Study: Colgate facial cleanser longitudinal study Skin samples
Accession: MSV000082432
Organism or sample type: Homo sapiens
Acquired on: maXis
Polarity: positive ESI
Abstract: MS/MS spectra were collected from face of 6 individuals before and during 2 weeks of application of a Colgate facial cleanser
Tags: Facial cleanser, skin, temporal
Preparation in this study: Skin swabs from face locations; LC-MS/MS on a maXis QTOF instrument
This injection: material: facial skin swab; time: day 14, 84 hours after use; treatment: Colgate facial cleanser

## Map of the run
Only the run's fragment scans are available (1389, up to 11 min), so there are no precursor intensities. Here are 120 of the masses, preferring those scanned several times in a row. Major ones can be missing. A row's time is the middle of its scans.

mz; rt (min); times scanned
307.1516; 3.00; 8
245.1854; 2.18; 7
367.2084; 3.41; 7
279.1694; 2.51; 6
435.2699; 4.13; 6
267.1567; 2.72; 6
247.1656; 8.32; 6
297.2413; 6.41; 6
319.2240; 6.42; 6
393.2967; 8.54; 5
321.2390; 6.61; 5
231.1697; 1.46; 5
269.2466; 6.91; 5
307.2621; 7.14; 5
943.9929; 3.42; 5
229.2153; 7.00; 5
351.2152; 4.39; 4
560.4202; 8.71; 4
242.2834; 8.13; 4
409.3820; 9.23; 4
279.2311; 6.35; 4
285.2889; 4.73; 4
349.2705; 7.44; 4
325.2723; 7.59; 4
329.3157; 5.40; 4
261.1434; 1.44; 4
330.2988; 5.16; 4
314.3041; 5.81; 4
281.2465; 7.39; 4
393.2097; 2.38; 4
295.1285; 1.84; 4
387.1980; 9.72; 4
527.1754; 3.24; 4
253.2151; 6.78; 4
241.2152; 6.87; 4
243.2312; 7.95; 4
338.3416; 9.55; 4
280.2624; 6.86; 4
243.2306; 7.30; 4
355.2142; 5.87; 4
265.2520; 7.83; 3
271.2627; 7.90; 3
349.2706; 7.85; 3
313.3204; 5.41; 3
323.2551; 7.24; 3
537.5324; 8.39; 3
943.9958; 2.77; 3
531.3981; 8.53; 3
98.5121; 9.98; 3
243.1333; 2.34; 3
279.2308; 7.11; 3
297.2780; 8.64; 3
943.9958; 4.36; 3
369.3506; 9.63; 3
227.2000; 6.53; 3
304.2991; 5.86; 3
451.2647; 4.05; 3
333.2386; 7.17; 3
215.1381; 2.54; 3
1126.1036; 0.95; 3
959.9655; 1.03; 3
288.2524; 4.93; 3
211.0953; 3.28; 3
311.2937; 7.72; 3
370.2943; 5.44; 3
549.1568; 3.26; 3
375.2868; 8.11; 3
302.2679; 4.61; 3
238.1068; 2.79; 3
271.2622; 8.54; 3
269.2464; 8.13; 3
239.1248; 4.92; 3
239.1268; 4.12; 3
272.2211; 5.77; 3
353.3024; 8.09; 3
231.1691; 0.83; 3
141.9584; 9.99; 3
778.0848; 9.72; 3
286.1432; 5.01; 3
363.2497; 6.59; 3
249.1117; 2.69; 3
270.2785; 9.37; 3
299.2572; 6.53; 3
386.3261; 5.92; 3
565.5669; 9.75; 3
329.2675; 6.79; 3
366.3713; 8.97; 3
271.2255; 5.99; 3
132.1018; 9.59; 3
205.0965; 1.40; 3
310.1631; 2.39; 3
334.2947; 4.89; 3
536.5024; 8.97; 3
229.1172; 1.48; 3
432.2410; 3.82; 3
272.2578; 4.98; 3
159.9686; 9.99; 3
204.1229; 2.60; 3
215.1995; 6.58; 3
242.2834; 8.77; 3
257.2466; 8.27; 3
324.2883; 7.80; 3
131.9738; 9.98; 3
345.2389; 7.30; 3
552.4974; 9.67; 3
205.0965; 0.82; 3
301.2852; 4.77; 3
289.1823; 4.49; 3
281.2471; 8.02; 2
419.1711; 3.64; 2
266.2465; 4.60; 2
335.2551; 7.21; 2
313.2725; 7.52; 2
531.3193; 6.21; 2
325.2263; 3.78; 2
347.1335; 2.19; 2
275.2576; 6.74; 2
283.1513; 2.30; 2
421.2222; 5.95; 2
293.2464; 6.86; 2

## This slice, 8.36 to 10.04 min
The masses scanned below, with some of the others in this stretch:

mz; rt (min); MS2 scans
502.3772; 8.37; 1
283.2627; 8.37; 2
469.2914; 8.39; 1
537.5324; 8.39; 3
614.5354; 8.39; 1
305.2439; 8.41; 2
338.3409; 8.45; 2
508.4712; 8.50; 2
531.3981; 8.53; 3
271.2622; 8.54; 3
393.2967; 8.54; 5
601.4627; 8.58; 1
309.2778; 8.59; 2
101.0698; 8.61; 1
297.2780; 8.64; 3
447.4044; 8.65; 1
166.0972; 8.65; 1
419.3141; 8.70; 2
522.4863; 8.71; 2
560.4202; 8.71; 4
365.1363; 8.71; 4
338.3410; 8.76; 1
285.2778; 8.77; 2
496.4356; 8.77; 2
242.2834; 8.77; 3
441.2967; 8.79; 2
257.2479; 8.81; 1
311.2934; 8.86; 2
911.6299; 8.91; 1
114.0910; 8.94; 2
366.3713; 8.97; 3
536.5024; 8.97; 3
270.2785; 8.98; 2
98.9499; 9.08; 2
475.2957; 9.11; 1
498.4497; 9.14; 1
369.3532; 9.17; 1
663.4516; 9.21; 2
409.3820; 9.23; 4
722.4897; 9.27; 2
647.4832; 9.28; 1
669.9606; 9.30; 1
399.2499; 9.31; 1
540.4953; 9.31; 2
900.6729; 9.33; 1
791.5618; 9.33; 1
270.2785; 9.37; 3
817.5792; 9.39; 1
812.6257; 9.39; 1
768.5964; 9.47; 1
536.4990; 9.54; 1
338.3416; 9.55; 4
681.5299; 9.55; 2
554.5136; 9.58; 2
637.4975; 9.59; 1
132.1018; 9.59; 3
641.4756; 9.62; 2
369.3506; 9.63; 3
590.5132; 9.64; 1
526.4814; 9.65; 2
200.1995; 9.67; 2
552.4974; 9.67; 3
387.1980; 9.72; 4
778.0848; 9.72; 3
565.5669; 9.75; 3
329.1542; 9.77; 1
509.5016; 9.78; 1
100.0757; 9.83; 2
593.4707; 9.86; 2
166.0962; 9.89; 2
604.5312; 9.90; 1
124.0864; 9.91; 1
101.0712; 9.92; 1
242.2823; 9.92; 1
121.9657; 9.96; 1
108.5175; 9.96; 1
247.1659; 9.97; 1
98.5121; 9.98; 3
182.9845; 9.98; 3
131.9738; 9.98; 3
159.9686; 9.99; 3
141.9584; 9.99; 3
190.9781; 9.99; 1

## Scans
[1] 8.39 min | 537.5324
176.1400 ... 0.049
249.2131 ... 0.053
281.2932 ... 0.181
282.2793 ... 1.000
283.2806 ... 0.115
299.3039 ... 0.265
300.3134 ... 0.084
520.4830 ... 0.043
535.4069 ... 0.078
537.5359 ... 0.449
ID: Tentatively N-[2-(hexadecanoylamino)ethyl]hexadecanamide, CCCCCCCCCCCCCCCC(=O)NCCNC(=O)CCCCCCCCCCCCCCC or a related isomer (C34H68N2O2, [M+H]+). Likely class: Fatty Acyls.
Annotated peaks: m/z 281.2932 C18H37N2+; m/z 282.2793 C18H36NO+; m/z 299.3039 C18H39N2O+; m/z 537.5359 C34H69N2O2+ (precursor)

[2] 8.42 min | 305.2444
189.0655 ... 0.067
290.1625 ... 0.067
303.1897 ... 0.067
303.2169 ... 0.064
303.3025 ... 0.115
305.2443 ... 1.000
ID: Tentative composition C20H33O2+. This scan alone may not settle the call.

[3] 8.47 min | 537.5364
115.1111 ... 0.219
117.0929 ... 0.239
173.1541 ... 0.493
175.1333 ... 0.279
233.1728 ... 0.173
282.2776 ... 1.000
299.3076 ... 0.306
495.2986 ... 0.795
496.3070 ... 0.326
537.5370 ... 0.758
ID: Tentative composition C34H69N2O2+.
Annotated peaks: m/z 115.1111 C7H15O+; m/z 173.1541 C10H21O2+; m/z 282.2776 C18H36NO+; m/z 299.3076 C18H39N2O+; m/z 537.5370 C34H69N2O2+ (precursor)
Structure candidates for C34H68N2O2 [M+H]+, most likely first: N-[2-(hexadecanoylamino)ethyl]hexadecanamide, CCCCCCCCCCCCCCCC(=O)NCCNC(=O)CCCCCCCCCCCCCCC, p=0.38; 2-hexyl-N-[2-(2-hexyldecanoylamino)ethyl]decanamide, CCCCCCCCC(CCCCCC)C(=O)NCCNC(=O)C(CCCCCC)CCCCCCCC, p=0.05; not listed, p=0.57

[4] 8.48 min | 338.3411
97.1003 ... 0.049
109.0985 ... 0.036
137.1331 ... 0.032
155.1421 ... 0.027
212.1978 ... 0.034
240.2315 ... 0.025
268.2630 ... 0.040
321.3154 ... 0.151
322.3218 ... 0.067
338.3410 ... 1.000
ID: C22H44NO+; most likely C22H43NO as [M+H]+. No structure assigned.
Annotated peaks: m/z 97.1003 C7H13+; m/z 137.1331 C10H17+; m/z 155.1421 C10H19O+; m/z 240.2315 C15H30NO+ loss of C7H14; m/z 268.2630 C17H34NO+ loss of C5H10; m/z 321.3154 C22H41O+ loss of NH3; m/z 338.3410 C22H44NO+ (precursor)

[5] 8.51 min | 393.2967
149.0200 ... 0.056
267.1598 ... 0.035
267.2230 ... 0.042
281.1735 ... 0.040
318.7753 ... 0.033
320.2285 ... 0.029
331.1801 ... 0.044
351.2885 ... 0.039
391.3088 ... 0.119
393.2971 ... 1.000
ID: Tentative composition C22H42NaO4+.

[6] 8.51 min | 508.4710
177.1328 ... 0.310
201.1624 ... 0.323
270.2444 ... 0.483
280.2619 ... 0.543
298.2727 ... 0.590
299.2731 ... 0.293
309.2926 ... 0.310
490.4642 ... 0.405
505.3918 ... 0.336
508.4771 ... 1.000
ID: Candidate ion formulas, none certain: C32H62NO3+, score 0.83. The first would be C32H61NO3 as [M+H]+. If C32H62NO3+: fragment formulas: 490.4642 C32H60NO2+, 298.2727 C18H36NO2+, 280.2619 C18H34NO+, 270.2444 C16H32NO2+, 201.1624 C15H21+.

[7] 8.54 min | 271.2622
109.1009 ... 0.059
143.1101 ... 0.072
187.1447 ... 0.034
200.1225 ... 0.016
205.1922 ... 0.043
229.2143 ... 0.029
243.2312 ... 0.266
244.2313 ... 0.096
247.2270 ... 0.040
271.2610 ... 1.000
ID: C17H35O2+; most likely C17H34O2 as [M+H]+. No structure assigned. Likely class: Fatty Acyls. This scan alone may not settle the call.
Annotated peaks: m/z 109.1009 C8H13+; m/z 229.2143 C14H29O2+ loss of C3H6; m/z 243.2312 C15H31O2+ loss of C2H4; m/z 271.2610 C17H35O2+ (precursor)

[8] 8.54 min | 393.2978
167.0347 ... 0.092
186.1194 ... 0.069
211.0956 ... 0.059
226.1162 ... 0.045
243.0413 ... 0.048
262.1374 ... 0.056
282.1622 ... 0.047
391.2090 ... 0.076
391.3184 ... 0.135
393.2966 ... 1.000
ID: Tentative composition C24H41O4+. This scan alone may not settle the call.

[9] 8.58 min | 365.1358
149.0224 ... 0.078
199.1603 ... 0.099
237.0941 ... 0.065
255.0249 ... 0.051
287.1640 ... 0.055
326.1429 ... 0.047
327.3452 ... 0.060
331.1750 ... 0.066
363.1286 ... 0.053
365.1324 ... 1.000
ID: Tentative composition C20H22NaO5+. This ion alone may not settle the call.

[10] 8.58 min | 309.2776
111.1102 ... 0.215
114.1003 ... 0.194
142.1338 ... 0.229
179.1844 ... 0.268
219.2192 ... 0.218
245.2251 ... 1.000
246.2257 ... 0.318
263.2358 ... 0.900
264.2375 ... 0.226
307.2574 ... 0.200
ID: Likely the lipid FA 18:2 ethyl ester (C20H36O2, [M+H]+).

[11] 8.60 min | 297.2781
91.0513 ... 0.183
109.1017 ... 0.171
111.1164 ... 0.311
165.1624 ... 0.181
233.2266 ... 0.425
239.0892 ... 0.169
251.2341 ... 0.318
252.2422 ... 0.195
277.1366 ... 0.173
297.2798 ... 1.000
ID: Likely the lipid FA 17:1 ethyl ester (C19H36O2, [M+H]+).

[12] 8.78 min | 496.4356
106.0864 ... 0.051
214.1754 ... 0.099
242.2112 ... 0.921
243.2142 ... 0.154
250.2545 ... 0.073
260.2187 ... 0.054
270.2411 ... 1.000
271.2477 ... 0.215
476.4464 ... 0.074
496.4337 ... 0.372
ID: Candidate ion formulas, none certain: C30H58NO4+, score 0.71. If C30H58NO4+: assigned ions: 270.2411 C16H32NO2+, 250.2545 C17H32N+, 242.2112 C14H28NO2+, 106.0864 C4H12NO2+.

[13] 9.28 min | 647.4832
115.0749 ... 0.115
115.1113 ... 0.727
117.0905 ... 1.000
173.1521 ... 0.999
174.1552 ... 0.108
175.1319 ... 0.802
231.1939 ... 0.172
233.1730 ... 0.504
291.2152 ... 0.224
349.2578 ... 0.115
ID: Candidate ion formulas, none certain: C34H67N2O9+, score 0.10.

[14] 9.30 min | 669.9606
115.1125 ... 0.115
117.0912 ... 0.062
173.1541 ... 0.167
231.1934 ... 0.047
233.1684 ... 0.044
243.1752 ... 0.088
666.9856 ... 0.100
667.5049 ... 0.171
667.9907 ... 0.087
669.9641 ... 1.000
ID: Low-mass fragments fit 173.1541 C10H21O2+, 115.1125 C7H15O+.

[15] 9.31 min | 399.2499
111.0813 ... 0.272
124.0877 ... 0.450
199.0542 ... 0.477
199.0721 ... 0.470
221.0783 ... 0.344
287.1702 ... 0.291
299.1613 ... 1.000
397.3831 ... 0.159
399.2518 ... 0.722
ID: Tentatively Tri(butoxyethyl)phosphate, CCCCOCCOP(=O)(OCCOCCCC)OCCOCCCC (C18H39O7P, [M+H]+). Likely class: Organic phosphoric acids and derivatives.
Annotated peaks: m/z 111.0813 C7H11O+; m/z 199.0721 C6H16O5P+; m/z 299.1613 C12H28O6P+; m/z 399.2518 C18H40O7P+ (precursor)
Structure candidates for C18H39O7P [M+H]+, most likely first: Tri(butoxyethyl)phosphate, CCCCOCCOP(=O)(OCCOCCCC)OCCOCCCC, p=0.62; not listed, p=0.38

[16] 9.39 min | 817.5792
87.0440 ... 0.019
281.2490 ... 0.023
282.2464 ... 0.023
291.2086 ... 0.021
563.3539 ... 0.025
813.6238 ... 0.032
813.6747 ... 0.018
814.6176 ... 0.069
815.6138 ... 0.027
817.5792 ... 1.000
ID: Tentative composition C48H81O10+. The call may need more than this one scan.

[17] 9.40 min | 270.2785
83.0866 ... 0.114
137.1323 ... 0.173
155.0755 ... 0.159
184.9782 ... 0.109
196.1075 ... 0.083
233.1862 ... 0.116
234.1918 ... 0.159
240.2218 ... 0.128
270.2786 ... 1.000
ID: Tentative composition C17H36NO+.

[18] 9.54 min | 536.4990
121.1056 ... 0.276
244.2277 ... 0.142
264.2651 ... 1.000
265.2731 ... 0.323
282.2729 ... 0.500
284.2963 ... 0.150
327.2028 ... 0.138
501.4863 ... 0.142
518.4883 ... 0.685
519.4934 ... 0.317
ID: Tentative composition C34H66NO3+. Some main peaks are unassigned, so the spectrum may be mixed.

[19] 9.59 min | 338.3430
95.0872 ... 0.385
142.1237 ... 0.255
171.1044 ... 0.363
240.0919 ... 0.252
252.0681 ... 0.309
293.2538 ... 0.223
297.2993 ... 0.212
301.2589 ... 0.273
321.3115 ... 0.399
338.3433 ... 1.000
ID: Tentative composition C22H44NO+. This scan alone may not settle the call.

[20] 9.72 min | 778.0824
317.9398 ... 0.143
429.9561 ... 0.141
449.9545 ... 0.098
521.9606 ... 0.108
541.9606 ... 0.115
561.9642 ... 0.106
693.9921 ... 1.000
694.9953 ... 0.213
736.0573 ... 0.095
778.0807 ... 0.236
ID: Unknown.

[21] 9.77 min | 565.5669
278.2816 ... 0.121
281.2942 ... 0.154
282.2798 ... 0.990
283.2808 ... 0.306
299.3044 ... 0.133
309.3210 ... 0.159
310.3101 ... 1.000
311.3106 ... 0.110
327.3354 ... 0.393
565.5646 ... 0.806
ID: C36H73N2O2+; most likely C36H72N2O2 as [M+H]+. No structure assigned.
Annotated peaks: m/z 278.2816 C19H36N+; m/z 281.2942 C18H37N2+; m/z 282.2798 C18H36NO+; m/z 299.3044 C18H39N2O+; m/z 310.3101 C20H40NO+; m/z 327.3354 C20H43N2O+; m/z 565.5646 C36H73N2O2+ (precursor)
Structure candidates for C36H72N2O2 [M+H]+, most likely first: N-[2-(hexadecanoylamino)ethyl]octadecanamide, CCCCCCCCCCCCCCCCCC(=O)NCCNC(=O)CCCCCCCCCCCCCCC, p=0.21; N-[4-(hexadecanoylamino)butyl]hexadecanamide, CCCCCCCCCCCCCCCC(=O)NCCCCNC(=O)CCCCCCCCCCCCCCC, p=0.17; not listed, p=0.62

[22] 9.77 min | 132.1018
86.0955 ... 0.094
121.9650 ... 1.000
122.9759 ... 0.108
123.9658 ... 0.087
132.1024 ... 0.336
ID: Composition C6H14NO2+; not identified further. This scan alone may not settle the call. Some main peaks are unassigned, so the spectrum may be mixed.

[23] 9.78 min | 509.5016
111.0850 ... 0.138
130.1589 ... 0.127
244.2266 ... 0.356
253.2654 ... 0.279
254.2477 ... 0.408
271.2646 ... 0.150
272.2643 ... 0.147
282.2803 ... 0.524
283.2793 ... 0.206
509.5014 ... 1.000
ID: Tentative composition C32H65N2O2+. This scan alone may not settle the call.

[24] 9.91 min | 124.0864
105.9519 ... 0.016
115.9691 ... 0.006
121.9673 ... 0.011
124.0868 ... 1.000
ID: Tentative composition C6H10N3+. This scan alone may not settle the call.

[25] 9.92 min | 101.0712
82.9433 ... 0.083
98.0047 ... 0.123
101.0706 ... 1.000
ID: Tentative composition C4H9N2O+. This scan alone may not settle the call.

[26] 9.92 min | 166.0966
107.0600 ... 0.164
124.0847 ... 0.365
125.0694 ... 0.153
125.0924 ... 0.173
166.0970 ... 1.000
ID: Tentative composition C8H12N3O+. This scan alone may not settle the call.

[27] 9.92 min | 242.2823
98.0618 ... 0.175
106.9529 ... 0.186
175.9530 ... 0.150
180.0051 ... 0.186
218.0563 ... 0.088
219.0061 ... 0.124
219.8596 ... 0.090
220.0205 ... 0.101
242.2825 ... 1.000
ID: Tentative composition C16H36N+. This scan alone may not settle the call.

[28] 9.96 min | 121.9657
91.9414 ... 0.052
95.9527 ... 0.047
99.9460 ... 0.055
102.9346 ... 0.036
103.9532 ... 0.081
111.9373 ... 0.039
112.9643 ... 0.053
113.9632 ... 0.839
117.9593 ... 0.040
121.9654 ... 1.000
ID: Reads as inorganic or metal-containing ion.

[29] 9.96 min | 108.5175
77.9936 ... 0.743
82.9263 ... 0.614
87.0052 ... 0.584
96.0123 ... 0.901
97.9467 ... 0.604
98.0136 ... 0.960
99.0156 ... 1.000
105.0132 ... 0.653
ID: Reads as inorganic or metal-containing ion. This scan alone may not settle the call.

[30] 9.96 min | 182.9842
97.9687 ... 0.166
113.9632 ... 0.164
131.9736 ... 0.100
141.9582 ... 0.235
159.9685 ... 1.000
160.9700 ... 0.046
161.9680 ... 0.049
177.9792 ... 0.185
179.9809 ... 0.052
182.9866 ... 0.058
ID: Reads as inorganic or metal-containing ion.

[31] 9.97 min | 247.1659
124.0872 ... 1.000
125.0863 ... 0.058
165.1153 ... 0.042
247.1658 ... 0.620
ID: Composition C12H19N6+; not identified further. This scan alone may not settle the call.
Annotated peaks: m/z 124.0872 C6H10N3+; m/z 247.1658 C12H19N6+ (precursor)

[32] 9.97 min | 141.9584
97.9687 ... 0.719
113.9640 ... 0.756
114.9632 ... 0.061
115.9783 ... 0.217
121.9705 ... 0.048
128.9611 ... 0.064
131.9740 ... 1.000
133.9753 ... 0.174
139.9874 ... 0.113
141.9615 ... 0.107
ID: Reads as inorganic or metal-containing ion.

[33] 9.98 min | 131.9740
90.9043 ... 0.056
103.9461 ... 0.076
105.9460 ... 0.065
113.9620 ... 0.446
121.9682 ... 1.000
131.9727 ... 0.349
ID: Reads as inorganic or metal-containing ion.

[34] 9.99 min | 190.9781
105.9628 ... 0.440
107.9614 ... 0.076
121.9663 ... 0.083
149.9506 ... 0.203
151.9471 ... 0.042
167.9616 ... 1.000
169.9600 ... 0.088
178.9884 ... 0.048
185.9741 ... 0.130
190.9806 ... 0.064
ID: Reads as inorganic or metal-containing ion.

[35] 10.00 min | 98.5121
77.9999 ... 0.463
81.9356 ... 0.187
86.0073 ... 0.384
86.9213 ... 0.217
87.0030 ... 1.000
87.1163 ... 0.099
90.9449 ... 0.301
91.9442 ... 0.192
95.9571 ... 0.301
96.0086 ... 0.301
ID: No annotation.

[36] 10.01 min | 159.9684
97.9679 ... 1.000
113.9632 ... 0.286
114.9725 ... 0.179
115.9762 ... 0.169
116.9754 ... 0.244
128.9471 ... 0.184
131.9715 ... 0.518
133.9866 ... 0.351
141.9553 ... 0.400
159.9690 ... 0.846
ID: Reads as inorganic or metal-containing ion.

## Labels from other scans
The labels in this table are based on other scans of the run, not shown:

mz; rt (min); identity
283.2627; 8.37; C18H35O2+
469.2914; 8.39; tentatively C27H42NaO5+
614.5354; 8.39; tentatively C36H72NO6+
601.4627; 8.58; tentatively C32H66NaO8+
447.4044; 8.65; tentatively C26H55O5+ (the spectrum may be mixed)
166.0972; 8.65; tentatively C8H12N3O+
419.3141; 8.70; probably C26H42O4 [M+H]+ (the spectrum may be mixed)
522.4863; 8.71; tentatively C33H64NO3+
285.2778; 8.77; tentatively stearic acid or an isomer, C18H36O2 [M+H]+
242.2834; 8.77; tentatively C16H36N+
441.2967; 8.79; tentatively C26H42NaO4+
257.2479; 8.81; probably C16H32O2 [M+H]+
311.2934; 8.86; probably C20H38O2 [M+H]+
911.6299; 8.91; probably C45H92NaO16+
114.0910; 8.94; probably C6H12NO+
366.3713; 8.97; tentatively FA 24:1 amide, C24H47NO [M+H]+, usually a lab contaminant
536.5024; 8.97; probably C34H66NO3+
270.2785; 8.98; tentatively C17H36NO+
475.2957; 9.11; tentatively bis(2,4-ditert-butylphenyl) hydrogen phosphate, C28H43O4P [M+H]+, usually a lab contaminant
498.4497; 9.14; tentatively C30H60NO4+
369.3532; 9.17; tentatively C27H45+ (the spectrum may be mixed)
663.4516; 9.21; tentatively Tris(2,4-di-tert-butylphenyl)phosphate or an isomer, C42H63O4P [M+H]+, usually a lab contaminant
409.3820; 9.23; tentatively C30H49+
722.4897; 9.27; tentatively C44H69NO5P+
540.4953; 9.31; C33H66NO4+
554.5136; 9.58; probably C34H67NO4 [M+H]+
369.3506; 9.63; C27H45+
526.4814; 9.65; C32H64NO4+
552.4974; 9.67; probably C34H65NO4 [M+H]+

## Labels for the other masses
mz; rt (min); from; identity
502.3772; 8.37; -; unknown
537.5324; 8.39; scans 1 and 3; tentatively N-[2-(hexadecanoylamino)ethyl]hexadecanamide or an isomer, C34H68N2O2 [M+H]+, usually a lab contaminant
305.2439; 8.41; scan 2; tentatively C20H33O2+
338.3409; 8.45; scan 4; probably C22H43NO [M+H]+
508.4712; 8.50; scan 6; unknown
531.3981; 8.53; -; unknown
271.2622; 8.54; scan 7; probably C17H34O2 [M+H]+
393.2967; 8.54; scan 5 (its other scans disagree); tentatively C22H42NaO4+
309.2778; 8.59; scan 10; likely FA 18:2 ethyl ester, C20H36O2 [M+H]+
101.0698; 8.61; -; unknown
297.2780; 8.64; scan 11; likely FA 17:1 ethyl ester, C19H36O2 [M+H]+
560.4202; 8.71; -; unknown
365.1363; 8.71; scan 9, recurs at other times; tentatively C20H22NaO5+ (perhaps background, or a peak's tail)
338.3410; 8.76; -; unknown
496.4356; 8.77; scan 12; unknown
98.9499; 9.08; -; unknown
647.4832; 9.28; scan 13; unknown
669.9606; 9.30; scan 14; unknown
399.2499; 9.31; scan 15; tentatively Tri(butoxyethyl)phosphate, C18H39O7P [M+H]+, usually a lab contaminant
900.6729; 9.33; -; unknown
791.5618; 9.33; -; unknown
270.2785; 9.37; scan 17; tentatively C17H36NO+
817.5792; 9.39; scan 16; tentatively C48H81O10+
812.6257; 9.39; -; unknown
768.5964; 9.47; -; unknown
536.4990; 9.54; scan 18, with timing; probably [M+H-H2O]+ of the molecule that gives 554.5136 (C34H67NO4)
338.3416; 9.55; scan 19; tentatively C22H44NO+
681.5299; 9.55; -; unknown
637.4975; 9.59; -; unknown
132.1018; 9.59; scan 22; probably C6H14NO2+ (the spectrum may be mixed)
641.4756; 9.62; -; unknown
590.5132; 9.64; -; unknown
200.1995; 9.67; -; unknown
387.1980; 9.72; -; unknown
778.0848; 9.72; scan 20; unknown
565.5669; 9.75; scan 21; probably C36H72N2O2 [M+H]+
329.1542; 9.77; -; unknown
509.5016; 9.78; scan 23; tentatively C32H65N2O2+
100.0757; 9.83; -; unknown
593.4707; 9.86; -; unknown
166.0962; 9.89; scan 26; tentatively C8H12N3O+
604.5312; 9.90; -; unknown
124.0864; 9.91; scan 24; tentatively C6H10N3+
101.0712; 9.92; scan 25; tentatively C4H9N2O+
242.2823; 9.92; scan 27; tentatively C16H36N+
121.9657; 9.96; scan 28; probably an inorganic or metal-containing ion
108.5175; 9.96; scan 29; probably an inorganic or metal-containing ion
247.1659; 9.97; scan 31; probably C12H19N6+
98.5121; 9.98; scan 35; unknown
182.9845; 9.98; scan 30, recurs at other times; probably an inorganic or metal-containing ion (perhaps background, or a peak's tail)
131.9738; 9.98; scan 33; probably an inorganic or metal-containing ion
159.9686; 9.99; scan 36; probably an inorganic or metal-containing ion
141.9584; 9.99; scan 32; probably an inorganic or metal-containing ion
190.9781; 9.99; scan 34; probably an inorganic or metal-containing ion

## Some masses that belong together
- At 9.58 min, 2 masses probably come from one molecule, C34H67NO4: 554.5136 [M+H]+ and 536.4990 [M+H-H2O]+.